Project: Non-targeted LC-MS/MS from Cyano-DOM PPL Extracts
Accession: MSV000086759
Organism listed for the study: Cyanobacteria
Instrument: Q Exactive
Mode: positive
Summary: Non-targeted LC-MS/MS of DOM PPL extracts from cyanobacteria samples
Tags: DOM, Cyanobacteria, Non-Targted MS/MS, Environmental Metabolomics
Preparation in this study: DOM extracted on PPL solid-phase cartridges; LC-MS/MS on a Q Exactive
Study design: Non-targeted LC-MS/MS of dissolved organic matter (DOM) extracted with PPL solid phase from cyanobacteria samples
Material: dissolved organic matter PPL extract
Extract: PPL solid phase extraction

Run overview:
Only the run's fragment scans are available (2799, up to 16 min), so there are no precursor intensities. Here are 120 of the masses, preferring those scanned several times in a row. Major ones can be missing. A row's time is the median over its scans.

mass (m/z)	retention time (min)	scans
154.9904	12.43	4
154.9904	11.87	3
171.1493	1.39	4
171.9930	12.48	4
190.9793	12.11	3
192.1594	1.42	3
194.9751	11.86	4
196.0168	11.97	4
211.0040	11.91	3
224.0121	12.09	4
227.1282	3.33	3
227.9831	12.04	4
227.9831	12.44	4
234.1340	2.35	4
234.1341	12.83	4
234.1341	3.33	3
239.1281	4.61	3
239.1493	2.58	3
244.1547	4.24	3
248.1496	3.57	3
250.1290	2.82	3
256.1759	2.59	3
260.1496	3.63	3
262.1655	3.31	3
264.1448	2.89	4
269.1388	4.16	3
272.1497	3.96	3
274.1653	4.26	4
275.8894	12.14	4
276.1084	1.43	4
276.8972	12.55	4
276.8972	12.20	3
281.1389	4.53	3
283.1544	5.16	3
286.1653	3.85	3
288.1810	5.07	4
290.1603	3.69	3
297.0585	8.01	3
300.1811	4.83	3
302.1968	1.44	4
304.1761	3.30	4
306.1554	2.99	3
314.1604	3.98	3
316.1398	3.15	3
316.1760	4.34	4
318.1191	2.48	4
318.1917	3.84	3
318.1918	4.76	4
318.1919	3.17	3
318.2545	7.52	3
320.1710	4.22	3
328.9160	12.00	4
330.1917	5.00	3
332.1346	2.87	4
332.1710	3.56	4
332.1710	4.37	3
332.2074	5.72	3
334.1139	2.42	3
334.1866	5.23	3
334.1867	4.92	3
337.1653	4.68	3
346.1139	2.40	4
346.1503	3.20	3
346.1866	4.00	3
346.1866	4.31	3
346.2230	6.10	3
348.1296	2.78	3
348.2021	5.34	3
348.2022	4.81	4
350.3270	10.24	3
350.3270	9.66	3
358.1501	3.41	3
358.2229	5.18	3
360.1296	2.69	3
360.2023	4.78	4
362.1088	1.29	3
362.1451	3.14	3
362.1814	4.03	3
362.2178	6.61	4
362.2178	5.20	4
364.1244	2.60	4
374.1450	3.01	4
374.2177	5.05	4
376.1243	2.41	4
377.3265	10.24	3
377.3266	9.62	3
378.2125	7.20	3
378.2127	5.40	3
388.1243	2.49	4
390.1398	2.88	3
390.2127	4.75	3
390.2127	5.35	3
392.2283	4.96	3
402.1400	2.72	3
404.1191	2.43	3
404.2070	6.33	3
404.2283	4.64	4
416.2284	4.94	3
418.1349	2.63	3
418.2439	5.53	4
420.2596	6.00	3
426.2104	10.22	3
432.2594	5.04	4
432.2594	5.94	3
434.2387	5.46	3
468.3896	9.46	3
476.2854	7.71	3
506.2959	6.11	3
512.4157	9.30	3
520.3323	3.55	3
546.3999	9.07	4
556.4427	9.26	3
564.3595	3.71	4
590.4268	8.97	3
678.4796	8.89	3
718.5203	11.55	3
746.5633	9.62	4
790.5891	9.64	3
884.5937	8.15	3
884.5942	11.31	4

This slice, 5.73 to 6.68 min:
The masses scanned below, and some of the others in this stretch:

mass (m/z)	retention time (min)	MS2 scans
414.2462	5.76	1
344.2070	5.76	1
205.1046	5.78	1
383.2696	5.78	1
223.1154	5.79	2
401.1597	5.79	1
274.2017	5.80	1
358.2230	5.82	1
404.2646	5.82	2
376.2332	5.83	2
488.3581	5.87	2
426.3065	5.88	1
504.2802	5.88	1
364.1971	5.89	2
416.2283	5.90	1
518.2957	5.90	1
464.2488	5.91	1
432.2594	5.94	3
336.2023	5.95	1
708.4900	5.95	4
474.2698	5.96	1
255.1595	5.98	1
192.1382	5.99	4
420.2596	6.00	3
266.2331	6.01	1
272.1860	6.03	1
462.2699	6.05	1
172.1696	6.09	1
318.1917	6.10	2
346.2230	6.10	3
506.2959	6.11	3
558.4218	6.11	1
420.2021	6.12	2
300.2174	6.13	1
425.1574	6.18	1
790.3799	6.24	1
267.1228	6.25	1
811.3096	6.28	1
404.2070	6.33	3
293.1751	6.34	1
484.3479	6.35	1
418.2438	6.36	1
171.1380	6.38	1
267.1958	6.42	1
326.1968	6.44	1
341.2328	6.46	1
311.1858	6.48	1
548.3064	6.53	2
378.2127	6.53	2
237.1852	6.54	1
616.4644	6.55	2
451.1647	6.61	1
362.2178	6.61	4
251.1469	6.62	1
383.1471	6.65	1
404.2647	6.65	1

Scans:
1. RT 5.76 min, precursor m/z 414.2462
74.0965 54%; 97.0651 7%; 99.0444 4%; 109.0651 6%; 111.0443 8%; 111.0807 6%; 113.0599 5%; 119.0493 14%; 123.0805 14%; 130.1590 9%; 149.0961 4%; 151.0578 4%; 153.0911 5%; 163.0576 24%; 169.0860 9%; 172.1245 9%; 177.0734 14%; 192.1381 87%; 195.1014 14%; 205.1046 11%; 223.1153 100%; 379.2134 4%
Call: Ion formula probably C21H36NO7+. This ion alone may not settle the call.
Peaks:
74.0965 = C4H12N+
97.0651 = C6H9O+
99.0444 = C5H7O2+
109.0651 = C7H9O+
111.0443 = C6H7O2+
111.0807 = C7H11O+
113.0599 = C6H9O2+
119.0493 = C8H7O+
123.0805 = C8H11O+
130.1590 = C8H20N+
153.0911 = C9H13O2+
169.0860 = C9H13O3+
192.1381 = C12H18NO+
195.1014 = C11H15O3+

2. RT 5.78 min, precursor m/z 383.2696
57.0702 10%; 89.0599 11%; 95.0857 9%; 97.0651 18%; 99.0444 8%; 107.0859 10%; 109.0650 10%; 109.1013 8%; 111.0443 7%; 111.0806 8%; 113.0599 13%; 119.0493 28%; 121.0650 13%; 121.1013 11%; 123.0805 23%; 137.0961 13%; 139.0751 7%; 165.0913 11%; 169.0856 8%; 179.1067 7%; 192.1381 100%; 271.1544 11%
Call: Ion formula probably C24H35N2O2+.
Peaks:
57.0702 = C4H9+
95.0857 = C7H11+
97.0651 = C6H9O+
99.0444 = C5H7O2+
107.0859 = C8H11+
109.0650 = C7H9O+
109.1013 = C8H13+
111.0443 = C6H7O2+
111.0806 = C7H11O+
113.0599 = C6H9O2+
119.0493 = C8H7O+
121.0650 = C8H9O+
121.1013 = C9H13+
123.0805 = C8H11O+
137.0961 = C9H13O+
139.0751 = C8H11O2+
165.0913 = C10H13O2+
179.1067 = C11H15O2+
192.1381 = C12H18NO+ (loss of C12H17NO)

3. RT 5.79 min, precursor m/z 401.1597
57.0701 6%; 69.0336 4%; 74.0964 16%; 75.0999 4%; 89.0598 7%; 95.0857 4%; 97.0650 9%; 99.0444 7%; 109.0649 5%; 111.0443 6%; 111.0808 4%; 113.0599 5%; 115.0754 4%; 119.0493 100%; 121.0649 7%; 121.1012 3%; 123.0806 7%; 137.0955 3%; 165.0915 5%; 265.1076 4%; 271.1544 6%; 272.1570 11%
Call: C22H25O7+; most likely C22H24O7 as [M+H]+. No structure assigned. Class: Benzene and substituted derivatives.
Peaks:
57.0701 = C4H9+
89.0598 = C4H9O2+
97.0650 = C6H9O+
99.0444 = C5H7O2+
109.0649 = C7H9O+
111.0443 = C6H7O2+
111.0808 = C7H11O+
113.0599 = C6H9O2+
119.0493 = C8H7O+
121.0649 = C8H9O+
123.0806 = C8H11O+
165.0915 = C10H13O2+
272.1570 = C21H20+•

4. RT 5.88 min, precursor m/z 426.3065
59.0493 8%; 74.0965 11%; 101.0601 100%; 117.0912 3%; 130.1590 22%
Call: Ion formula probably C20H44NO8+.
Peaks:
59.0493 = C3H7O+
101.0601 = C5H9O2+

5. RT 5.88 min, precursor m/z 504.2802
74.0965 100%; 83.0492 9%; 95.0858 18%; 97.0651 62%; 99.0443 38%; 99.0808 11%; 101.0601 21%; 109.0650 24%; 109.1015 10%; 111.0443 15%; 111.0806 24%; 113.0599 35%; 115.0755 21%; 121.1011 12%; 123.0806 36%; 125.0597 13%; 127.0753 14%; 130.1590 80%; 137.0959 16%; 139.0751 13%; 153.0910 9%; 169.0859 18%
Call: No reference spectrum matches. Tentative formulas, best first: C24H42NO10+, score 0.45. By mass alone: 130.1590 C8H20N+, 121.1011 C9H13+, 109.1015 C8H13+, 101.0601 C5H9O2+, 99.0808 C6H11O+, 95.0858 C7H11+, 74.0965 C4H12N+.

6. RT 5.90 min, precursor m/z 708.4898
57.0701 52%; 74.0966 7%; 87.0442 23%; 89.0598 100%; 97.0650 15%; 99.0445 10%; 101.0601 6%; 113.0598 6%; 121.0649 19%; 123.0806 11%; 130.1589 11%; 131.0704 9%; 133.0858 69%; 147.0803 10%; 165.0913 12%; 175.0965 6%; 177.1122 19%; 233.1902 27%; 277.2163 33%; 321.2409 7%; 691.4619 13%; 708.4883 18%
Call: Tentatively Octoxynol-11, CC(C)(C)CC(C)(C)c1ccc(OCCOCCOCCOCCOCCOCCOCCOCCOCCOCCOCCO)cc1 (C36H66O12, [M+NH4]+). Class: Benzene and substituted derivatives.
Chance of each structure for C36H66O12 [M+NH4]+:
Octoxynol-11, CC(C)(C)CC(C)(C)c1ccc(OCCOCCOCCOCCOCCOCCOCCOCCOCCOCCOCCO)cc1: 0.65
CCCCCCCCc1ccc(OCCOCCOCCOCCOCCOCCOCCOCCOCCOCCOCCO)cc1: 0.03
something else: 0.32
Peaks:
57.0701 = C4H9+
87.0442 = C4H7O2+
89.0598 = C4H9O2+
97.0650 = C6H9O+
99.0445 = C5H7O2+
101.0601 = C5H9O2+
113.0598 = C6H9O2+
121.0649 = C8H9O+
123.0806 = C8H11O+
131.0704 = C6H11O3+
133.0858 = C6H13O3+
147.0803 = C10H11O+
165.0913 = C10H13O2+
175.0965 = C8H15O4+
177.1122 = C8H17O4+
233.1902 = C16H25O+
277.2163 = C18H29O2+
321.2409 = C20H33O3+
691.4619 = C36H67O12+ (loss of NH3)
708.4883 = precursor

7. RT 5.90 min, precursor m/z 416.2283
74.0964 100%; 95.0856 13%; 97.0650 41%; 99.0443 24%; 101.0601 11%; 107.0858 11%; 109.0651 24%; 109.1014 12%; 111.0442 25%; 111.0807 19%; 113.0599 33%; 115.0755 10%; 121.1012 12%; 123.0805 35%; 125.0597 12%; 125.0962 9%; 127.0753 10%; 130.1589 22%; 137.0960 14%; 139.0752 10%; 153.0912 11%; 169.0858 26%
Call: Ion formula probably C20H34NO8+. This spectrum alone may not be enough to confirm it.
Peaks:
95.0856 = C7H11+
97.0650 = C6H9O+
99.0443 = C5H7O2+
101.0601 = C5H9O2+
107.0858 = C8H11+
109.0651 = C7H9O+
109.1014 = C8H13+
111.0442 = C6H7O2+
111.0807 = C7H11O+
113.0599 = C6H9O2+
115.0755 = C6H11O2+
121.1012 = C9H13+
123.0805 = C8H11O+
125.0597 = C7H9O2+
125.0962 = C8H13O+
127.0753 = C7H11O2+
137.0960 = C9H13O+
139.0752 = C8H11O2+
153.0912 = C9H13O2+
169.0858 = C9H13O3+

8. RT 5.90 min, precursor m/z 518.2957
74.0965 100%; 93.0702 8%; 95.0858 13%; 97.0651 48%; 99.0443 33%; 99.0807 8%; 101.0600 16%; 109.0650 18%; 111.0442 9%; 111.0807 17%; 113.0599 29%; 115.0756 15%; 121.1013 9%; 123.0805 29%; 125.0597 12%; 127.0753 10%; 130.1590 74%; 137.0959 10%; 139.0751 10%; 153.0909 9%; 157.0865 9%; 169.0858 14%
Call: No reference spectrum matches. Tentative formulas, best first: C25H44NO10+, score 0.36. By mass alone: 157.0865 C8H13O3+, 130.1590 C8H20N+, 121.1013 C9H13+, 97.0651 C6H9O+, 95.0858 C7H11+, 93.0702 C7H9+, 74.0965 C4H12N+.

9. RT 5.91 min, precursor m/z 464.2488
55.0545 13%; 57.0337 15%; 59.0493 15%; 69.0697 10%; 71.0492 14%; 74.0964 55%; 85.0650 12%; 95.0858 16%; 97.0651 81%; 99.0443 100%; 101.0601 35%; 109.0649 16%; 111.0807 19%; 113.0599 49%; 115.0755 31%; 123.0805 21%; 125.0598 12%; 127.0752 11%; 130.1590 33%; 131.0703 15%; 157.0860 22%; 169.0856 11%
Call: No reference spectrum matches. Tentative formulas, best first: C21H38NO10+, score 0.46. By mass alone: 130.1590 C8H20N+, 101.0601 C5H9O2+, 95.0858 C7H11+, 74.0964 C4H12N+, 69.0697 C5H9+, 59.0493 C3H7O+, 57.0337 C3H5O+, 55.0545 C4H7+.

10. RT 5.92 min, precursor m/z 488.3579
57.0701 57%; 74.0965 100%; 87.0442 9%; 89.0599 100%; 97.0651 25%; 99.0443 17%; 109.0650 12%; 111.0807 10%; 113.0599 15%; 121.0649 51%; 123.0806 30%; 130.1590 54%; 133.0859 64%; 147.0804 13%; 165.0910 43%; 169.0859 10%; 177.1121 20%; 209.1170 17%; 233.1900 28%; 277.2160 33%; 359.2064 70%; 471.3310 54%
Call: Ion formula probably C26H50NO7+.
Peaks:
57.0701 = C4H9+
87.0442 = C4H7O2+
97.0651 = C6H9O+
99.0443 = C5H7O2+
109.0650 = C7H9O+
111.0807 = C7H11O+
113.0599 = C6H9O2+
121.0649 = C8H9O+
123.0806 = C8H11O+
147.0804 = C10H11O+
165.0910 = C10H13O2+
169.0859 = C9H13O3+
209.1170 = C12H17O3+
233.1900 = C16H25O+
359.2064 = C18H31O7+ (loss of C8H19N)
471.3310 = C26H47O7+ (loss of NH3)

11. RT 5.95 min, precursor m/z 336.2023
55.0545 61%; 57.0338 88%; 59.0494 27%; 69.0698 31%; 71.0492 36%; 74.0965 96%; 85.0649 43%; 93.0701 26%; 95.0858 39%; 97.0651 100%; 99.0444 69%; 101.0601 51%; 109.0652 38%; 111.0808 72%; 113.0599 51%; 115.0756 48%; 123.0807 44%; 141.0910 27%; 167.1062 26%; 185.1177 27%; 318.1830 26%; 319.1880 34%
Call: Ion formula probably C15H30NO7+.
Peaks:
55.0545 = C4H7+
57.0338 = C3H5O+
59.0494 = C3H7O+
69.0698 = C5H9+
71.0492 = C4H7O+
85.0649 = C5H9O+
93.0701 = C7H9+
95.0858 = C7H11+
97.0651 = C6H9O+
99.0444 = C5H7O2+
101.0601 = C5H9O2+
109.0652 = C7H9O+
111.0808 = C7H11O+
113.0599 = C6H9O2+
115.0756 = C6H11O2+
123.0807 = C8H11O+
141.0910 = C8H13O2+ (loss of C7H17NO5)
167.1062 = C10H15O2+
185.1177 = C10H17O3+ (loss of C5H13NO4)

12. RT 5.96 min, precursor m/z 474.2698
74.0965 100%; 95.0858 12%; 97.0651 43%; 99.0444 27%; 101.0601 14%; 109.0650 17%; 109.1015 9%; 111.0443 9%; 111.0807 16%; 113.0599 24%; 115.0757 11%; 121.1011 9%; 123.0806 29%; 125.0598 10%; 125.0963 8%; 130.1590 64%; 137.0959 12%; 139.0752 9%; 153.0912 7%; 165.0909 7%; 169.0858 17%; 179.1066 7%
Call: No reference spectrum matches. Tentative formulas, best first: C23H40NO9+, score 0.45. By mass alone: 130.1590 C8H20N+, 121.1011 C9H13+, 115.0757 C6H11O2+, 109.1015 C8H13+, 101.0601 C5H9O2+, 95.0858 C7H11+, 74.0965 C4H12N+.

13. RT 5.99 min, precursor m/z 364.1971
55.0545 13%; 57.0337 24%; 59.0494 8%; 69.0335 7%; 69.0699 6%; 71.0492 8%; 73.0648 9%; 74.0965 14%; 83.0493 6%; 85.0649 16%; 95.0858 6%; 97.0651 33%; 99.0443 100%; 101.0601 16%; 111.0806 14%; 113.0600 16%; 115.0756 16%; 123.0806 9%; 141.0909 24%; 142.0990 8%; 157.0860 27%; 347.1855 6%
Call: C16H30NO8+; most likely C16H26O8 as [M+NH4]+. No structure assigned.
Peaks:
55.0545 = C4H7+
57.0337 = C3H5O+
59.0494 = C3H7O+
69.0335 = C4H5O+
69.0699 = C5H9+
71.0492 = C4H7O+
73.0648 = C4H9O+
83.0493 = C5H7O+
85.0649 = C5H9O+
95.0858 = C7H11+
97.0651 = C6H9O+
99.0443 = C5H7O2+
101.0601 = C5H9O2+
111.0806 = C7H11O+
113.0600 = C6H9O2+
115.0756 = C6H11O2+
123.0806 = C8H11O+
141.0909 = C8H13O2+
157.0860 = C8H13O3+

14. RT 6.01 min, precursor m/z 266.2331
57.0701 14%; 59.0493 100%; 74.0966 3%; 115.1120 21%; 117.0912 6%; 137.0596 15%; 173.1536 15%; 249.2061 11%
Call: Tentatively Tri(propylene glycol) butyl ether, CCCCOCC(C)OCC(C)OCC(C)O or a related isomer (C13H28O4, [M+NH4]+). Class: Organooxygen compounds.
Chance of each structure for C13H28O4 [M+NH4]+:
Tri(propylene glycol) butyl ether, CCCCOCC(C)OCC(C)OCC(C)O: 0.37
3-[3-(3-butoxypropoxy)propoxy]propan-1-ol, CCCCOCCCOCCCOCCCO: 0.14
something else: 0.49
Peaks:
57.0701 = C4H9+
59.0493 = C3H7O+
115.1120 = C7H15O+
117.0912 = C6H13O2+
173.1536 = C10H21O2+
249.2061 = C13H29O4+ (loss of NH3)

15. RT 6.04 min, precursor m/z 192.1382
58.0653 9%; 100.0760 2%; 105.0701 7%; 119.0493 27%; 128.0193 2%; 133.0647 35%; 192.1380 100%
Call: [M+H]+ of C12H17NO, probably DEET, CCN(CC)C(=O)c1cccc(C)c1. Class: Benzene and substituted derivatives.
Chance of each structure for C12H17NO [M+H]+:
DEET, CCN(CC)C(=O)c1cccc(C)c1: 0.84
N,N-diethyl-4-methylbenzamide, CCN(CC)C(=O)c1ccc(C)cc1: 0.03
something else: 0.13
Peaks:
58.0653 = C3H8N+ (loss of C9H10O)
100.0760 = C5H10NO+ (loss of C7H8)
105.0701 = C8H9+ (loss of C4H9NO)
119.0493 = C8H7O+ (loss of C4H11N)
133.0647 = C9H9O+ (loss of C3H9N)
192.1380 = precursor

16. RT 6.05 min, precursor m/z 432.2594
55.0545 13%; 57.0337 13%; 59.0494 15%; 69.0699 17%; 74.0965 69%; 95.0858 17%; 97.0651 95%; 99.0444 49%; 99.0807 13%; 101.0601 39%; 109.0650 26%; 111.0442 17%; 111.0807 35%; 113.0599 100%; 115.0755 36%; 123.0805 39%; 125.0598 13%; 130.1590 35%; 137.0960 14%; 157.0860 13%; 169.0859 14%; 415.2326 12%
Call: Ion formula probably C21H38NO8+.
Peaks:
55.0545 = C4H7+
57.0337 = C3H5O+
59.0494 = C3H7O+
69.0699 = C5H9+
95.0858 = C7H11+
97.0651 = C6H9O+
99.0444 = C5H7O2+
99.0807 = C6H11O+
101.0601 = C5H9O2+
109.0650 = C7H9O+
111.0442 = C6H7O2+
111.0807 = C7H11O+
113.0599 = C6H9O2+
115.0755 = C6H11O2+
123.0805 = C8H11O+
125.0598 = C7H9O2+
137.0960 = C9H13O+
157.0860 = C8H13O3+
169.0859 = C9H13O3+
415.2326 = C21H35O8+ (loss of NH3)

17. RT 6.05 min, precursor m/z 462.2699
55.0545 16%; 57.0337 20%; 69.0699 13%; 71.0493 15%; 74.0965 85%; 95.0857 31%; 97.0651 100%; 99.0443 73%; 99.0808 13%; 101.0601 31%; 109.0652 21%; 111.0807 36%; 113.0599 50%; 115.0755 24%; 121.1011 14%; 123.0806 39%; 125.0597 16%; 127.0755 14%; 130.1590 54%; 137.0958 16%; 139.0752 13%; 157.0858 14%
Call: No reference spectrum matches. Tentative formulas, best first: C22H40NO9+, score 0.46; C26H40NO4S+, score 0.11. By mass alone: 130.1590 C8H20N+, 121.1011 C9H13+, 109.0652 C7H9O+, 101.0601 C5H9O2+, 99.0808 C6H11O+, 97.0651 C6H9O+, 95.0857 C7H11+, 74.0965 C4H12N+, 69.0699 C5H9+, 57.0337 C3H5O+, 55.0545 C4H7+.

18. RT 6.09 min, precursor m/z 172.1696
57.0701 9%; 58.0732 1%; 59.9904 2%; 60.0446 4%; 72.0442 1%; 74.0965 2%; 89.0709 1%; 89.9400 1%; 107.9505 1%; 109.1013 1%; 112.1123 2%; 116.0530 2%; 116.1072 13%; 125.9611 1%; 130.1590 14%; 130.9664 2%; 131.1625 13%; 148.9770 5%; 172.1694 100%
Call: Ion formula probably C10H22NO+.
Chance of each structure for C10H21NO [M+H]+:
N,N-Dibutylacetamide, CCCCN(CCCC)C(C)=O: 0.21
something else: 0.79
Peaks:
57.0701 = C4H9+ (loss of C6H13NO)
60.0446 = C2H6NO+ (loss of C8H16)
74.0965 = C4H12N+ (loss of C6H10O)
109.1013 = C8H13+
112.1123 = C7H14N+ (loss of C3H8O)
116.1072 = C6H14NO+ (loss of C4H8)
130.1590 = C8H20N+ (loss of C2H2O)
172.1694 = precursor

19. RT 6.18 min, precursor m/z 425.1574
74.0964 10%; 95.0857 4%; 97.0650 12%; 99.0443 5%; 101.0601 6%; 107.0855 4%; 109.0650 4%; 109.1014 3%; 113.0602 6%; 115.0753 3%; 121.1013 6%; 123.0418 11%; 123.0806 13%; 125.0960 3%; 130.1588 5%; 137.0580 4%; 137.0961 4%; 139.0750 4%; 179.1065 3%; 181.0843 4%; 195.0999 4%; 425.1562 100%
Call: Ion formula probably C22H26NaO7+. This ion alone may not settle the call.
Peaks:
95.0857 = C7H11+
97.0650 = C6H9O+
99.0443 = C5H7O2+
101.0601 = C5H9O2+
107.0855 = C8H11+
109.0650 = C7H9O+
109.1014 = C8H13+
113.0602 = C6H9O2+
115.0753 = C6H11O2+
121.1013 = C9H13+
123.0418 = C5H8NaO2+
123.0806 = C8H11O+
125.0960 = C8H13O+
137.0580 = C6H10NaO2+
137.0961 = C9H13O+
139.0750 = C8H11O2+
179.1065 = C11H15O2+
181.0843 = C8H14NaO3+
195.0999 = C9H16NaO3+
425.1562 = precursor

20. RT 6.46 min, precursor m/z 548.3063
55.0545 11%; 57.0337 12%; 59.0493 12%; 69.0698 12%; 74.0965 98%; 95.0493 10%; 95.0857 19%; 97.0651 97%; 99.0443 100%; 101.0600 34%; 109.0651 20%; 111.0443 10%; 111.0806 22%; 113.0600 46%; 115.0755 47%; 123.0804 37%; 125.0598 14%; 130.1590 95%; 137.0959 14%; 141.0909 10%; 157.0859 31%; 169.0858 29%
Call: Ion formula probably C26H46NO11+.
Peaks:
55.0545 = C4H7+
57.0337 = C3H5O+
59.0493 = C3H7O+
69.0698 = C5H9+
95.0493 = C6H7O+
95.0857 = C7H11+
97.0651 = C6H9O+
99.0443 = C5H7O2+
101.0600 = C5H9O2+
109.0651 = C7H9O+
111.0443 = C6H7O2+
111.0806 = C7H11O+
113.0600 = C6H9O2+
115.0755 = C6H11O2+
123.0804 = C8H11O+
125.0598 = C7H9O2+
137.0959 = C9H13O+
141.0909 = C8H13O2+
157.0859 = C8H13O3+
169.0858 = C9H13O3+

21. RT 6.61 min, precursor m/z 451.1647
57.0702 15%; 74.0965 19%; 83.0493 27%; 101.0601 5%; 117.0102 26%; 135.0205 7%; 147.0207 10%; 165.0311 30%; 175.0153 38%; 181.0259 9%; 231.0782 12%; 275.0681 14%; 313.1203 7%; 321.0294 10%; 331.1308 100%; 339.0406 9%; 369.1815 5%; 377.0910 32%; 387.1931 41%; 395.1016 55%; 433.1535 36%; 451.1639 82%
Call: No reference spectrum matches. Tentative formulas, best first: C21H28N2O7P+, score 0.36. Precursor loses H2O to 433.1535, C4H8 to 395.1016. By mass alone: 101.0601 C5H9O2+, 74.0965 C4H12N+, 57.0702 C4H9+.

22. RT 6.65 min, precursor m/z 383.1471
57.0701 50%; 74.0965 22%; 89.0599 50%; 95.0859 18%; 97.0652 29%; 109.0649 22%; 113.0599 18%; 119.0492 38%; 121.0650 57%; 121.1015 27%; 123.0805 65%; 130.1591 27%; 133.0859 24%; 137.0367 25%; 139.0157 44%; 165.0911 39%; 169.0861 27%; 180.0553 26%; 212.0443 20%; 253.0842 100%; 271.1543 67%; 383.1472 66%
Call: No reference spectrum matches. No confident formula. By mass alone: 130.1591 C8H20N+, 121.1015 C9H13+, 97.0652 C6H9O+, 95.0859 C7H11+, 89.0599 C4H9O2+, 74.0965 C4H12N+, 57.0701 C4H9+.

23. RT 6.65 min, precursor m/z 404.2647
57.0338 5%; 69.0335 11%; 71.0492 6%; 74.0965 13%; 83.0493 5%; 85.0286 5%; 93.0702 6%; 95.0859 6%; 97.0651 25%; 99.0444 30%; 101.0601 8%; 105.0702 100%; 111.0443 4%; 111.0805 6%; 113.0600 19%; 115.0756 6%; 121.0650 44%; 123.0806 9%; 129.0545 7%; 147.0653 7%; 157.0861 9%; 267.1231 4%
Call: C20H38NO7+; most likely C20H34O7 as [M+NH4]+. No structure assigned.
Peaks:
57.0338 = C3H5O+
69.0335 = C4H5O+
71.0492 = C4H7O+
83.0493 = C5H7O+
85.0286 = C4H5O2+
93.0702 = C7H9+
95.0859 = C7H11+
97.0651 = C6H9O+
99.0444 = C5H7O2+
101.0601 = C5H9O2+
105.0702 = C8H9+
111.0443 = C6H7O2+
111.0805 = C7H11O+
113.0600 = C6H9O2+
115.0756 = C6H11O2+
121.0650 = C8H9O+
123.0806 = C8H11O+
129.0545 = C6H9O3+
147.0653 = C6H11O4+
157.0861 = C8H13O3+

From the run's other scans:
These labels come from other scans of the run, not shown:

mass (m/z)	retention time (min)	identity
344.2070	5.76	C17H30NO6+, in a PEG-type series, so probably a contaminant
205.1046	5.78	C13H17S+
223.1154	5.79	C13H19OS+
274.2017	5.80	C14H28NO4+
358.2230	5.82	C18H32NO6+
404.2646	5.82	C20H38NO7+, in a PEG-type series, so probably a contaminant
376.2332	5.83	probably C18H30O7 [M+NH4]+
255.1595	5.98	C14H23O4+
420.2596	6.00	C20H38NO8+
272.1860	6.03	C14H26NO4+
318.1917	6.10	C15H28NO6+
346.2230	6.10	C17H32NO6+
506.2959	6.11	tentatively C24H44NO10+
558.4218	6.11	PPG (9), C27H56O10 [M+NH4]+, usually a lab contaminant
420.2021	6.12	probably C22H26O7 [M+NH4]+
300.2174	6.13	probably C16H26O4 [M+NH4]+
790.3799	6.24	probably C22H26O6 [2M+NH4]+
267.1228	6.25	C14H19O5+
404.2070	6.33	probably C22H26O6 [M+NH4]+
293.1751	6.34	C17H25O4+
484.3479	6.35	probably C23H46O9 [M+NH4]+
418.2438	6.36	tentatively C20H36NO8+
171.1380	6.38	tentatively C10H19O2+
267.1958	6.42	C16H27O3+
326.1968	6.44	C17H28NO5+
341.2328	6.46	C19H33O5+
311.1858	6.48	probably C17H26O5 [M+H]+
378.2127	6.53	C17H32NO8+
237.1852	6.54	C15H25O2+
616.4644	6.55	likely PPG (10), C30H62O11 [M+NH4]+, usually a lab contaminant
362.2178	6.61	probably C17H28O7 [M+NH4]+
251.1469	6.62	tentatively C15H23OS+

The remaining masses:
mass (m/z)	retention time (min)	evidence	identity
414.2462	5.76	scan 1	tentatively C21H36NO7+
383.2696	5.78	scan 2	tentatively C24H35N2O2+
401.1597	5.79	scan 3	probably C22H24O7 [M+H]+
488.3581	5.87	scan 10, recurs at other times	tentatively C26H50NO7+ (perhaps background, or a peak's tail)
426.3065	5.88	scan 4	tentatively C20H44NO8+
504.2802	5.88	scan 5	unassigned
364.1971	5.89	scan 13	probably C16H26O8 [M+NH4]+
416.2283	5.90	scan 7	tentatively C20H34NO8+
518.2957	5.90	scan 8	unassigned
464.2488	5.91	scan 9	unassigned
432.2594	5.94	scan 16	tentatively C21H38NO8+, in a PEG-type series, so probably a contaminant
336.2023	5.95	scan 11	tentatively C15H30NO7+
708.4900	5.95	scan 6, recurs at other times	tentatively Octoxynol-11, C36H66O12 [M+NH4]+, usually a lab contaminant (perhaps background, or a peak's tail)
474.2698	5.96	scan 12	unassigned
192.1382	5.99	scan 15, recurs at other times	likely DEET, C12H17NO [M+H]+ (perhaps background, or a peak's tail)
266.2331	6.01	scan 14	tentatively Tri(propylene glycol) butyl ether or an isomer, C13H28O4 [M+NH4]+, usually a lab contaminant
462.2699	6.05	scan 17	unassigned
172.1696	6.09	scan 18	tentatively C10H22NO+
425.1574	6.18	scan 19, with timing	probably [M+Na]+ of the molecule that gives 420.2021 (C22H26O7)
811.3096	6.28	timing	probably [2M+K]+ of the molecule that gives 790.3799 (C22H26O6)
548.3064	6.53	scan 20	tentatively C26H46NO11+
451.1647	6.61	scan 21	unassigned
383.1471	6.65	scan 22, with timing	probably [M+K]+ of the molecule that gives 362.2178 (C17H28O7)
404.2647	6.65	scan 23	probably C20H34O7 [M+NH4]+

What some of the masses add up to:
- At 6.12 min, 2 masses probably come from one molecule, C22H26O7: 420.2021 [M+NH4]+ and 425.1574 [M+Na]+.
- At 6.24 min, 2 masses probably come from one molecule, C22H26O6: 790.3799 [2M+NH4]+ and 811.3096 [2M+K]+.
- At 6.61 min, 2 masses probably come from one molecule, C17H28O7: 362.2178 [M+NH4]+ and 383.1471 [M+K]+.